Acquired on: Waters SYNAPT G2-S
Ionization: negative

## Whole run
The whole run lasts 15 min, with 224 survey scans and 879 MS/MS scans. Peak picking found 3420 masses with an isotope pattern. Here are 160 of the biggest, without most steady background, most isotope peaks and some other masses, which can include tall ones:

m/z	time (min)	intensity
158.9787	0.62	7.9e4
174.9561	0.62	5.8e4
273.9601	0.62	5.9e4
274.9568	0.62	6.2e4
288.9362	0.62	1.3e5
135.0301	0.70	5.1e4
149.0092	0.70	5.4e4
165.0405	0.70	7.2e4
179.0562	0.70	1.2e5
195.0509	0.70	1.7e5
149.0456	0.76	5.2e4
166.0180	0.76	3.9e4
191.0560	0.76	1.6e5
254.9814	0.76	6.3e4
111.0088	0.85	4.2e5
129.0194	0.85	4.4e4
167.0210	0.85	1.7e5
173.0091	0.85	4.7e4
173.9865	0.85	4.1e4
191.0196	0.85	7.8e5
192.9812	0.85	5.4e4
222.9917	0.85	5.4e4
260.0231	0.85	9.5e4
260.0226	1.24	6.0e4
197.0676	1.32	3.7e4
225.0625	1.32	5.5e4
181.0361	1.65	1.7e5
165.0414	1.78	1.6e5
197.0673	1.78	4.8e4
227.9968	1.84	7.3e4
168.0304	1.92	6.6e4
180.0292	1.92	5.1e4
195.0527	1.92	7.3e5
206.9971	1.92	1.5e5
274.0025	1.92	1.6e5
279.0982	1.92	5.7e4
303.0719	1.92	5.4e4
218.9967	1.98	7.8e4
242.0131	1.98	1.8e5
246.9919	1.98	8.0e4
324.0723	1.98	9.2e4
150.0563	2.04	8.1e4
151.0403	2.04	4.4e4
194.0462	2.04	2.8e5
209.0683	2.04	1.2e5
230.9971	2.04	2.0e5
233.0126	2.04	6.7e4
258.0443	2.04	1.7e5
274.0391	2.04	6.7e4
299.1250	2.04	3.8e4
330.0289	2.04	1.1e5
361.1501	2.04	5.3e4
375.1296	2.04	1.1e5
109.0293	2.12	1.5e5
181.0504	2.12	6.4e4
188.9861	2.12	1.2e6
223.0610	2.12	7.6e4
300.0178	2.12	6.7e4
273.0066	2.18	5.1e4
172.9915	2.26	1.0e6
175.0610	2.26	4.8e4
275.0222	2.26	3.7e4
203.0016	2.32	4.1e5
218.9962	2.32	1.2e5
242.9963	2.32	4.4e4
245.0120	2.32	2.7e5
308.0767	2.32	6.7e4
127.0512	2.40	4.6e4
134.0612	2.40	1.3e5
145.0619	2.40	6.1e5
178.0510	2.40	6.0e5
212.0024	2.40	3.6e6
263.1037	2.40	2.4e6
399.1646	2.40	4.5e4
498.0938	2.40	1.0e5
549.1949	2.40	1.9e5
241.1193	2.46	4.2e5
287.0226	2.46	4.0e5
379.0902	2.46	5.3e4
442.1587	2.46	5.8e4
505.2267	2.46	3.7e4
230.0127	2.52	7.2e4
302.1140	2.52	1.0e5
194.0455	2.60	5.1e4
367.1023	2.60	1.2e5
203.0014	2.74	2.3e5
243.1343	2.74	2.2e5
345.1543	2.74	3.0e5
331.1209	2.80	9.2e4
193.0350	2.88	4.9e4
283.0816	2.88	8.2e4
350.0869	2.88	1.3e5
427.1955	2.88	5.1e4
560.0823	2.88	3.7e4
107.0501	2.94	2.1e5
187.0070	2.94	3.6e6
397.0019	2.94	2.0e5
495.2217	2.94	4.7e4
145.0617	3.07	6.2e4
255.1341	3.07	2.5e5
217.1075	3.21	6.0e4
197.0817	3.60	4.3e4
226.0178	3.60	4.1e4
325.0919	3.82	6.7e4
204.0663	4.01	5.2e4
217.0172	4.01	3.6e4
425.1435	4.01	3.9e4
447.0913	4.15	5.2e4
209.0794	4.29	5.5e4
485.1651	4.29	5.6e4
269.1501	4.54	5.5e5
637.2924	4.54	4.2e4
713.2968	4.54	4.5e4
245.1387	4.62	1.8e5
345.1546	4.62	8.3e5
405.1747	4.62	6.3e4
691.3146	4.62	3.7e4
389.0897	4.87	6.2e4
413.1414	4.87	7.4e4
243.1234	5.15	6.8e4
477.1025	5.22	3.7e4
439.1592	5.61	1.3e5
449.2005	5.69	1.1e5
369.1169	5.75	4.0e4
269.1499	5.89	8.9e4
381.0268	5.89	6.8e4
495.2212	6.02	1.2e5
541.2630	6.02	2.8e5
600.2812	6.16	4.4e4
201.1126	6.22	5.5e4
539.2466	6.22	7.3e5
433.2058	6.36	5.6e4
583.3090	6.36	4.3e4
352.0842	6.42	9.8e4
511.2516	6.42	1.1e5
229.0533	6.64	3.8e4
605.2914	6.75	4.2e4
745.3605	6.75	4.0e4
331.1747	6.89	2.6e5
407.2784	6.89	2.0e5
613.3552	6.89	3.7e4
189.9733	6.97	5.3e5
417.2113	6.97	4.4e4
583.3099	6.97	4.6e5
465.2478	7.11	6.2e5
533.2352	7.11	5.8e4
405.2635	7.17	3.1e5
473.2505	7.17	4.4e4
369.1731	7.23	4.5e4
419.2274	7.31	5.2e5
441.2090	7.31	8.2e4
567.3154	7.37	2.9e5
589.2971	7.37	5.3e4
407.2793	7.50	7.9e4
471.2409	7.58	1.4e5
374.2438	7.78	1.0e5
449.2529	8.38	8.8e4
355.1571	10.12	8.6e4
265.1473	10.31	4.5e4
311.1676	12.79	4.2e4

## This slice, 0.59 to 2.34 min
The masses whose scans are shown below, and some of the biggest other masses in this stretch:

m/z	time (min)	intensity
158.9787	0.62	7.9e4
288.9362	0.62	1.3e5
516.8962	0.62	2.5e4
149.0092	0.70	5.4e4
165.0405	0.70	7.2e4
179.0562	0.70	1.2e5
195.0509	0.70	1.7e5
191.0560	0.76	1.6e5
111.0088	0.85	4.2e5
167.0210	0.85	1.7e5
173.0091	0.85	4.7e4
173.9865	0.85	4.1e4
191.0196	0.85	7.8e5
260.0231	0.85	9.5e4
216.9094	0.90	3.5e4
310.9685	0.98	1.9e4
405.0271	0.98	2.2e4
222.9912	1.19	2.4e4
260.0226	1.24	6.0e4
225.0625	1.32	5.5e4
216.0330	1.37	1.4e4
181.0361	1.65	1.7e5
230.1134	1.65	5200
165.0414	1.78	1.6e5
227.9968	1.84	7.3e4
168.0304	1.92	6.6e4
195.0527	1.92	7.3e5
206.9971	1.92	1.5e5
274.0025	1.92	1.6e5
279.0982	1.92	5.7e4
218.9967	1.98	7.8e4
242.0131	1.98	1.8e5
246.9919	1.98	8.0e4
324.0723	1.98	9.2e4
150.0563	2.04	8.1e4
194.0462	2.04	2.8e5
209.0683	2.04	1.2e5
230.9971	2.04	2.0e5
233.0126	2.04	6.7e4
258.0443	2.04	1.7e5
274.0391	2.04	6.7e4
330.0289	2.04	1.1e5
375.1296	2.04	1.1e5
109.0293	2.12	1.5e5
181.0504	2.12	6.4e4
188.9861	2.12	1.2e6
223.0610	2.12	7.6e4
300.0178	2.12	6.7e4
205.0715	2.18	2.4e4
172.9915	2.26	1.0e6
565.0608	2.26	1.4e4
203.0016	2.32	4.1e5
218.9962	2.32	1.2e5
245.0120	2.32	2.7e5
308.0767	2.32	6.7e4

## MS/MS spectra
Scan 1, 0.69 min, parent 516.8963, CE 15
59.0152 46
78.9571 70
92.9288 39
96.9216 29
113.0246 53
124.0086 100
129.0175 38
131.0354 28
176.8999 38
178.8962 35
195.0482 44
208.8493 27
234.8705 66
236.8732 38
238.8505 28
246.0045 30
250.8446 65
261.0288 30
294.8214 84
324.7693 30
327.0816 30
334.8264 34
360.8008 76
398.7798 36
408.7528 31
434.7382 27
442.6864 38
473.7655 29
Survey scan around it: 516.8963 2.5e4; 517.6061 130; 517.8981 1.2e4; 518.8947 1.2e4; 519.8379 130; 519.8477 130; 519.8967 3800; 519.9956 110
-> No confident formula. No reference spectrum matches.

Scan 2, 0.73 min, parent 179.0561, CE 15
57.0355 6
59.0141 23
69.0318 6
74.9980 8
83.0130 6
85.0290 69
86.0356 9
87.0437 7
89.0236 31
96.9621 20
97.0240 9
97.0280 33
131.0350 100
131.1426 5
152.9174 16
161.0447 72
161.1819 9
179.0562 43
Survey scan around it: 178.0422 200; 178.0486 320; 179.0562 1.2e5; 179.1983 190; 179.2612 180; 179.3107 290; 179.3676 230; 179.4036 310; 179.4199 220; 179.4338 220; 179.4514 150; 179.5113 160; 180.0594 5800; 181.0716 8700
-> Composition C6H11O6-; not identified further. Estimated probability 1.00.
Peak formulas, by exact mass:
  57.0355 = C3H5O- loss of C3H6O5
  59.0141 = C2H3O2- loss of C4H8O4
  83.0130 = C4H3O2-
  85.0290 = C4H5O2- loss of C2H6O4
  89.0236 = C3H5O3- loss of C3H6O3
  131.0350 = C5H7O4- loss of CH4O2
  161.0447 = C6H9O5- loss of H2O
  179.0562 = C6H11O6- precursor

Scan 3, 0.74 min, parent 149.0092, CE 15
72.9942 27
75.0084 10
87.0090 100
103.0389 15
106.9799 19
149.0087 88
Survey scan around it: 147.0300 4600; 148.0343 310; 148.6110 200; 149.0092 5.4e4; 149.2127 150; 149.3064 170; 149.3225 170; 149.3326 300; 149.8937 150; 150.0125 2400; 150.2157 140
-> C4H5O6-; most likely C4H6O6 as [M-H]-. No structure assigned. Estimated probability 0.98.
Structure candidates for C4H6O6 [M-H]-, most likely first:
  Tartaric acid, O=C(O)C(O)C(O)C(=O)O (32%)
  2,3,4,4-tetrahydroxybut-3-enoic acid, O=C(O)C(O)C(O)=C(O)O (6%)
  3-hydroperoxy-2-hydroxy-4-oxobutanoic acid, O=CC(OO)C(O)C(=O)O (6%)
  not listed (56%)
Peak formulas, by exact mass:
  72.9942 = C2HO3- loss of C2H4O3
  75.0084 = C2H3O3- loss of C2H2O3
  87.0090 = C3H3O3- loss of CH2O3
  149.0087 = C4H5O6- precursor

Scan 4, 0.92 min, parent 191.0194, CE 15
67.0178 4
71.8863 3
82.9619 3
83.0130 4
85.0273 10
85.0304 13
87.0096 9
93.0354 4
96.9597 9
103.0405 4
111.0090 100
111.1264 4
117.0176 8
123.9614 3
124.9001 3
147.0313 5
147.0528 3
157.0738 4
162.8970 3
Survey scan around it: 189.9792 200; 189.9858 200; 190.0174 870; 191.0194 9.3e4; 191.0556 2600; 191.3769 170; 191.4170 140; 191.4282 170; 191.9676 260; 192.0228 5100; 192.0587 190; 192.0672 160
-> Tentatively Citric acid, O=C(O)CC(O)(CC(=O)O)C(=O)O (C6H8O7, [M-H]-). Estimated probability 0.56.
Structure candidates for C6H8O7 [M-H]-, most likely first:
  Citric acid, O=C(O)CC(O)(CC(=O)O)C(=O)O (56%)
  2-(dioxiran-3-ylmethyl)-2-hydroxybutanedioic acid, O=C(O)CC(O)(CC1OO1)C(=O)O (7%)
  2,4-dihydroxy-2-(2-hydroxyacetyl)-3-oxobutanoic acid, O=C(O)C(O)(C(=O)CO)C(=O)CO (4%)
  not listed (33%)
Peak formulas, by exact mass:
  67.0178 = C4H3O- loss of C2H4O6
  83.0130 = C4H3O2- loss of C2H4O5
  85.0304 = C4H5O2- loss of C2H2O5
  87.0096 = C3H3O3- loss of C3H4O4
  111.0090 = C5H3O3- loss of CH4O4
  147.0313 = C5H7O5- loss of CO2

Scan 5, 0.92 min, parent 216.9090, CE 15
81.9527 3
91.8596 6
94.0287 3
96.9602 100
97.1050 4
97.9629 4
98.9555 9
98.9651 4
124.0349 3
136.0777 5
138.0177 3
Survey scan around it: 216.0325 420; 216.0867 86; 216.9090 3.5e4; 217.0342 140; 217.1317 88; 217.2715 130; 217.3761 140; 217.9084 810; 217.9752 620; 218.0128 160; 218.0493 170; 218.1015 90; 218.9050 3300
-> Likely inorganic or metal-containing ion. Estimated probability 0.80.

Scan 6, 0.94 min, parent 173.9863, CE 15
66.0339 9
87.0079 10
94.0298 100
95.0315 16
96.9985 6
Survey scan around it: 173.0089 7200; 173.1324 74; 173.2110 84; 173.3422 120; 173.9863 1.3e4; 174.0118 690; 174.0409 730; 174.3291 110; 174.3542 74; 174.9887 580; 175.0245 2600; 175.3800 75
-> C5H4NO4S-; most likely C5H5NO4S as [M-H]-. No structure assigned. Estimated probability 0.93.
Peak formulas, by exact mass:
  66.0339 = C4H4N- loss of CO4S
  87.0079 = C3H3O3- loss of C2HNOS
  94.0298 = C5H4NO- loss of SO3

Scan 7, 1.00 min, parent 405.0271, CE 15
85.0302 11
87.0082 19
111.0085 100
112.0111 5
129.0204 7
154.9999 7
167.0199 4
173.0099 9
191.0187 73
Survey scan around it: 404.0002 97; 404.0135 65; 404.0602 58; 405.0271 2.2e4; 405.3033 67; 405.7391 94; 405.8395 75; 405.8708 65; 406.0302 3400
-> Ranked ion formulas (unconfirmed): C10H17N2O11S2- 0.17. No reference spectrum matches.

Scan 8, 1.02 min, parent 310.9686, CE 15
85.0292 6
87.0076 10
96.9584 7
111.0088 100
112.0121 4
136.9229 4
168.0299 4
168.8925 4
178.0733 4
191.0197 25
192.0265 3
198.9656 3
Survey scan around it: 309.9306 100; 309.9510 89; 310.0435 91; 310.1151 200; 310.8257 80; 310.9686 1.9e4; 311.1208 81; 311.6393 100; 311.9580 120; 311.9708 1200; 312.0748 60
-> No confident formula. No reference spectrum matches.

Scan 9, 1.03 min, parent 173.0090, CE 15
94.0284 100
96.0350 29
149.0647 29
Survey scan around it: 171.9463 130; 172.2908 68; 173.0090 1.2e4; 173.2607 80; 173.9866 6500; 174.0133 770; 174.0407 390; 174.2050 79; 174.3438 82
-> Tentative composition C6H5O6-. Some main peaks are unassigned, so the spectrum may be mixed.

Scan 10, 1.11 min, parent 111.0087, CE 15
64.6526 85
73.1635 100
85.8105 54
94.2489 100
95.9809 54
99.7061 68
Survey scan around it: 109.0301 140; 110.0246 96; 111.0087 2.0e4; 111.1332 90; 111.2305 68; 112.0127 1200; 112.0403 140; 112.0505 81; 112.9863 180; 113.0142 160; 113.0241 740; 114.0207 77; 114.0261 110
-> Appears at about the same time as scan 4, whose fragments include this mass, so it may be a piece formed before the scan. Without that clue: Tentative composition C5H3O3-. This scan alone may not settle the call. Some main peaks are unassigned, so the spectrum may be mixed.

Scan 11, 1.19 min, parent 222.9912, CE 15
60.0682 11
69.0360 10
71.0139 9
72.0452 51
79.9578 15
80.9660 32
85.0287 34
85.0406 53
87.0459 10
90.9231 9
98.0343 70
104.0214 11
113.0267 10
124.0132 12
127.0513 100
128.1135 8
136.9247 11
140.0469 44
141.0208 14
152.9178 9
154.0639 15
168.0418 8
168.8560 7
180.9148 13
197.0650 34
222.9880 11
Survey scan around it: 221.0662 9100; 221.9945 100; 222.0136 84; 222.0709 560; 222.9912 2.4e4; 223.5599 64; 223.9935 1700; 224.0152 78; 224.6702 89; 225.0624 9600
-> Tentative composition C6H7O7S-. This scan alone may not settle the call. Some main peaks are unassigned, so the spectrum may be mixed.

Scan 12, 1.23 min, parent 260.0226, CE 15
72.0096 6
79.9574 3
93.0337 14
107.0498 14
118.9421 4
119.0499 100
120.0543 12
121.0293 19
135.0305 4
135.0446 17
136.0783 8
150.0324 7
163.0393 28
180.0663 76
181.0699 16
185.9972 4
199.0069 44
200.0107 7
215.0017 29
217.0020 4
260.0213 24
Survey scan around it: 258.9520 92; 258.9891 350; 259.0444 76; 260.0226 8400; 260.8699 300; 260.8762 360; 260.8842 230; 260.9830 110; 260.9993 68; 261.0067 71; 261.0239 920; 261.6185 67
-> Likely tyrosine O-sulfate, NC(Cc1ccc(OS(=O)(=O)O)cc1)C(=O)O (C9H11NO6S, [M-H]-). Estimated probability 0.73. Likely class: Carboxylic acids and derivatives.
Structure candidates for C9H11NO6S [M-H]-, most likely first:
  tyrosine O-sulfate, NC(Cc1ccc(OS(=O)(=O)O)cc1)C(=O)O (73%)
  not listed (27%)
Peak formulas, by exact mass:
  72.0096 = C2H2NO2- loss of C7H8O4S
  93.0337 = C6H5O- loss of C3H5NO5S
  107.0498 = C7H7O- loss of C2H3NO5S
  119.0499 = C8H7O- loss of CH3NO5S
  121.0293 = C7H5O2- loss of C2H5NO4S
  135.0446 = C8H7O2- loss of CH3NO4S
  136.0783 = C8H10NO- loss of CO5S
  163.0393 = C9H7O3- loss of H3NO3S
  180.0663 = C9H10NO3- loss of SO3
  199.0069 = C8H7O4S- loss of CH3NO2
  215.0017 = C8H7O5S- loss of CH3NO
  260.0213 = C9H10NO6S- precursor

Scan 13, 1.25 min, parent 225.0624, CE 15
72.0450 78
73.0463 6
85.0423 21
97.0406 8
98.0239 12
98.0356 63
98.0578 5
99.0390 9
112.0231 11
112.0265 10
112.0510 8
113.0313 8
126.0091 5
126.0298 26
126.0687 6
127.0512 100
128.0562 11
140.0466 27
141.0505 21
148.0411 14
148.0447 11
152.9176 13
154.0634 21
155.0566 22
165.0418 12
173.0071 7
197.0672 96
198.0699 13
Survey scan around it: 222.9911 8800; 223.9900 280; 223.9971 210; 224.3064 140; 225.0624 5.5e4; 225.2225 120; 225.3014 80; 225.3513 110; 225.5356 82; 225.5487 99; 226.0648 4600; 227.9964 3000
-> Composition C8H9N4O4-; not identified further. Estimated probability 0.99. Likely class: Organonitrogen compounds.
Peak formulas, by exact mass:
  72.0450 = C3H6NO- loss of C5H3N3O3
  97.0406 = C4H5N2O- loss of C4H4N2O3
  98.0239 = C4H4NO2- loss of C4H5N3O2
  98.0356 = C3H4N3O- loss of C5H5NO3
  112.0510 = C4H6N3O- loss of C4H3NO3
  126.0298 = C4H4N3O2- loss of C4H5NO2
  126.0687 = C5H8N3O- loss of C3HNO3
  127.0512 = C5H7N2O2- loss of C3H2N2O2
  140.0466 = C5H6N3O2- loss of C3H3NO2
  154.0634 = C6H8N3O2- loss of C2HNO2
  155.0566 = C5H7N4O2- loss of C3H2O2
  165.0418 = C6H5N4O2- loss of C2H4O2
  197.0672 = C7H9N4O3- loss of CO

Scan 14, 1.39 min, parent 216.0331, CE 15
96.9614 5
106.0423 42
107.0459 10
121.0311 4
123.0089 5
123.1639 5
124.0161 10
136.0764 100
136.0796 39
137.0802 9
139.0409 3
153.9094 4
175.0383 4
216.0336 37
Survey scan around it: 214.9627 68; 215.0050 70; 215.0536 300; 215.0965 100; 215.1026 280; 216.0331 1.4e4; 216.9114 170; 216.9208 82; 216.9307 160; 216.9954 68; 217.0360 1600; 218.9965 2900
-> C8H10NO4S-; most likely C8H11NO4S as [M-H]-. No structure assigned. Estimated probability 0.95. Likely class: Organic sulfuric acids and derivatives.
Structure candidates for C8H11NO4S [M-H]-, most likely first:
  Tyramine O-sulfate, NCCc1ccc(OS(=O)(=O)O)cc1 (17%)
  m-tyramine sulfate, NCCc1cccc(OS(=O)(=O)O)c1 (12%)
  CNCc1cccc(OS(=O)(=O)O)c1 (in silico) (5%)
  not listed (66%)
Peak formulas, by exact mass:
  96.9614 = HO4S- loss of C8H9N
  136.0764 = C8H10NO- loss of SO3
  216.0336 = C8H10NO4S- precursor

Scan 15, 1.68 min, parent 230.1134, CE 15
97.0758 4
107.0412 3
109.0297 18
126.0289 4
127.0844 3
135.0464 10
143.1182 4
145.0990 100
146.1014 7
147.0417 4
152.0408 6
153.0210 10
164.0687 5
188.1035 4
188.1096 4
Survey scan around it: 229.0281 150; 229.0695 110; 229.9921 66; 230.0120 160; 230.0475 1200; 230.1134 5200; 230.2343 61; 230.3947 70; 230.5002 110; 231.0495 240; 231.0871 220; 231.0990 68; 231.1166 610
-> Tentatively N-acetylhomocitrulline, CC(=O)NC(CCCCNC(N)=O)C(=O)O (C9H17N3O4, [M-H]-). This scan alone may not settle the call. Estimated probability 0.66.
Structure candidates for C9H17N3O4 [M-H]-, most likely first:
  N-acetylhomocitrulline, CC(=O)NC(CCCCNC(N)=O)C(=O)O (66%)
  not listed (34%)
Peak formulas, by exact mass:
  97.0758 = C5H9N2- loss of C4H7NO4
  109.0297 = C6H5O2- loss of C3H11N3O2
  135.0464 = C8H7O2-
  145.0990 = C6H13N2O2- loss of C3H3NO2
  164.0687 = C4H10N3O4- loss of C5H6

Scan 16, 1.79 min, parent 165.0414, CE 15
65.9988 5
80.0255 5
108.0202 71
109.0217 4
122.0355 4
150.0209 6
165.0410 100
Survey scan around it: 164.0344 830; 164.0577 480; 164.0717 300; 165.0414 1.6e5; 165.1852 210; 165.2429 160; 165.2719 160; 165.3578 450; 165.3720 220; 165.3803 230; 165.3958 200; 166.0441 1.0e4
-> Composition C6H5N4O2-; not identified further. Estimated probability 1.00. Likely class: Imidazopyrimidines.
Peak formulas, by exact mass:
  65.9988 = C3NO- loss of C3H5N3O
  80.0255 = C3H2N3- loss of C3H3NO2
  108.0202 = C4H2N3O- loss of C2H3NO
  122.0355 = C5H4N3O- loss of HNCO
  165.0410 = C6H5N4O2- precursor

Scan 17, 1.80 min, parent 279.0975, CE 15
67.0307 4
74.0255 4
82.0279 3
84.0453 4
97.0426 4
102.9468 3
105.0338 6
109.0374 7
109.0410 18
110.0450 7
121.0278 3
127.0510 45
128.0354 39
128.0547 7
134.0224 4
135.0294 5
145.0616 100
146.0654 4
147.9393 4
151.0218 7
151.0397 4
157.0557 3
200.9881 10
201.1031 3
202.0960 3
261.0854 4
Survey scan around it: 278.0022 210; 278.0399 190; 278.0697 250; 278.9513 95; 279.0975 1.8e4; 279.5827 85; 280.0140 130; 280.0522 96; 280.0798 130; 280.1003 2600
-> C13H15N2O5-; most likely C13H16N2O5 as [M-H]-. No structure assigned. Estimated probability 0.91.
Structure candidates for C13H16N2O5 [M-H]-, most likely first:
  NC(=O)CCC(NC(=O)Cc1ccc(O)cc1)C(=O)O (in silico) (12%)
  NC(=O)CCC(NC(=O)C(O)c1ccccc1)C(=O)O (in silico) (6%)
  not listed (82%)
Peak formulas, by exact mass:
  67.0307 = C3H3N2-
  74.0255 = C2H4NO2-
  105.0338 = C7H5O- loss of C6H10N2O4
  109.0410 = C5H5N2O- loss of C8H10O4
  127.0510 = C5H7N2O2- loss of C8H8O3
  128.0354 = C5H6NO3- loss of C8H9NO2
  135.0294 = C4H7O5- loss of C9H8N2
  145.0616 = C5H9N2O3- loss of C8H6O2

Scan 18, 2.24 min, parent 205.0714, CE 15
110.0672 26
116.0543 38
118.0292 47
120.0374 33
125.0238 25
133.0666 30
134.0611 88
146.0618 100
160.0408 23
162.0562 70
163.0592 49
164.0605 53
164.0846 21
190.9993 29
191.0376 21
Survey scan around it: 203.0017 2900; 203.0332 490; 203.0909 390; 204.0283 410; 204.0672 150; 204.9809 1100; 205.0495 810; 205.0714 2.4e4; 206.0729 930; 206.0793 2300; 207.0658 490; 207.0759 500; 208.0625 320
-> Ranked ion formulas (unconfirmed): C9H9N4O2- 0.37. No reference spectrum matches.

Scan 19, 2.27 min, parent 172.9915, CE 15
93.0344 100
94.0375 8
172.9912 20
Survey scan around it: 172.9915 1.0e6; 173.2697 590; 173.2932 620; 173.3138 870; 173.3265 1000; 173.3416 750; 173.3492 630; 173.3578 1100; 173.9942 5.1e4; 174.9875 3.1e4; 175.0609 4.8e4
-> Composition C6H5O4S-; not identified further. Estimated probability 1.00. Likely class: Organic sulfuric acids and derivatives.
Peak formulas, by exact mass:
  93.0344 = C6H5O- loss of SO3
  172.9912 = C6H5O4S- precursor

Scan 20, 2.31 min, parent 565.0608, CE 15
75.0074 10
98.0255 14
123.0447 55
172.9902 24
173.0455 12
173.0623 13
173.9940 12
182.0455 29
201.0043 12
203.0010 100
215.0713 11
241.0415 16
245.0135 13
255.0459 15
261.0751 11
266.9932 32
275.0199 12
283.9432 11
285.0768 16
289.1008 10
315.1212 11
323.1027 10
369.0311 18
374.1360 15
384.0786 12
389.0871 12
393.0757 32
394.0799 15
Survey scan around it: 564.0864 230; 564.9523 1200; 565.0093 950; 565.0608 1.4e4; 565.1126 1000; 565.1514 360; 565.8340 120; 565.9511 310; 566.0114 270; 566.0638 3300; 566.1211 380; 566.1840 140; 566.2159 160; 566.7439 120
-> No confident formula. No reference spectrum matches.

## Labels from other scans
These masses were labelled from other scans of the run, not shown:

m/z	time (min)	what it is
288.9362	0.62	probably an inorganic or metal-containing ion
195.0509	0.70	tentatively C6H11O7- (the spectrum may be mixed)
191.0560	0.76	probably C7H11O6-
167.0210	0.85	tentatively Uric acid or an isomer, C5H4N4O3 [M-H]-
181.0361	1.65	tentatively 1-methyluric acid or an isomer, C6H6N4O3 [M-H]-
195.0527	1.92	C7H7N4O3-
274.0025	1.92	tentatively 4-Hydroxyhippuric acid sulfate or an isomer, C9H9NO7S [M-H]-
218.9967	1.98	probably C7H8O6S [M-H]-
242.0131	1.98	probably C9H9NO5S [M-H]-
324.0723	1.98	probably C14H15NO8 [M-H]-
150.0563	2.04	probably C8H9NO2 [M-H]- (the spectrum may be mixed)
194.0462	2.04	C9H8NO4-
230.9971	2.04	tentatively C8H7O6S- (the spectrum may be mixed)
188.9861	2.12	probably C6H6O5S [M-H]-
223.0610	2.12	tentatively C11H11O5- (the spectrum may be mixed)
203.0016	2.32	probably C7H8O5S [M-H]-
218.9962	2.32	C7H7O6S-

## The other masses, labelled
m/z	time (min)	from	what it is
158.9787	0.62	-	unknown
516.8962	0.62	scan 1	unknown
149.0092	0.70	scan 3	probably C4H6O6 [M-H]-
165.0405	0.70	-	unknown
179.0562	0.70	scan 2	C6H11O6-
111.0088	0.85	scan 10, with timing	C5H3O3-, probably an in-source fragment of the molecule that gives 191.0196 (tentatively Citric acid)
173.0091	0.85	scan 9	tentatively C6H5O6- (the spectrum may be mixed)
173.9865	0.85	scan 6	probably C5H5NO4S [M-H]-
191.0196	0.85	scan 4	tentatively Citric acid, C6H8O7 [M-H]-
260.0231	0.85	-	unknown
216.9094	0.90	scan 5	probably an inorganic or metal-containing ion
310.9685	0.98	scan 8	unknown
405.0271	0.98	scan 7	unknown
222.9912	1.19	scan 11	tentatively C6H7O7S- (the spectrum may be mixed)
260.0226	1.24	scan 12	likely tyrosine O-sulfate, C9H11NO6S [M-H]-
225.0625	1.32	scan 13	C8H9N4O4-
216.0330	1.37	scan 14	probably C8H11NO4S [M-H]-
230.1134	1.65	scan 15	tentatively N-acetylhomocitrulline, C9H17N3O4 [M-H]-
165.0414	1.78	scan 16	C6H5N4O2-
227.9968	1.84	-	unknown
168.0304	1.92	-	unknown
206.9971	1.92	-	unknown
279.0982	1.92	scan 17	probably C13H16N2O5 [M-H]-
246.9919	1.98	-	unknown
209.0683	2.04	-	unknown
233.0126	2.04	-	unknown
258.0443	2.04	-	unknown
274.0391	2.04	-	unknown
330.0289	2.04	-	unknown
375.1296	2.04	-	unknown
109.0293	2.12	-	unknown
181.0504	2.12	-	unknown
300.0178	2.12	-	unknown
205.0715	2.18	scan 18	unknown
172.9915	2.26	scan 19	C6H5O4S-
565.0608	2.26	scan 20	unknown
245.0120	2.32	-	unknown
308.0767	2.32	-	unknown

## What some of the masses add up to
- At 0.85 min, 2 masses probably come from one molecule, tentatively Citric acid (C6H8O7): 191.0196 [M-H]- and 111.0088 fragment.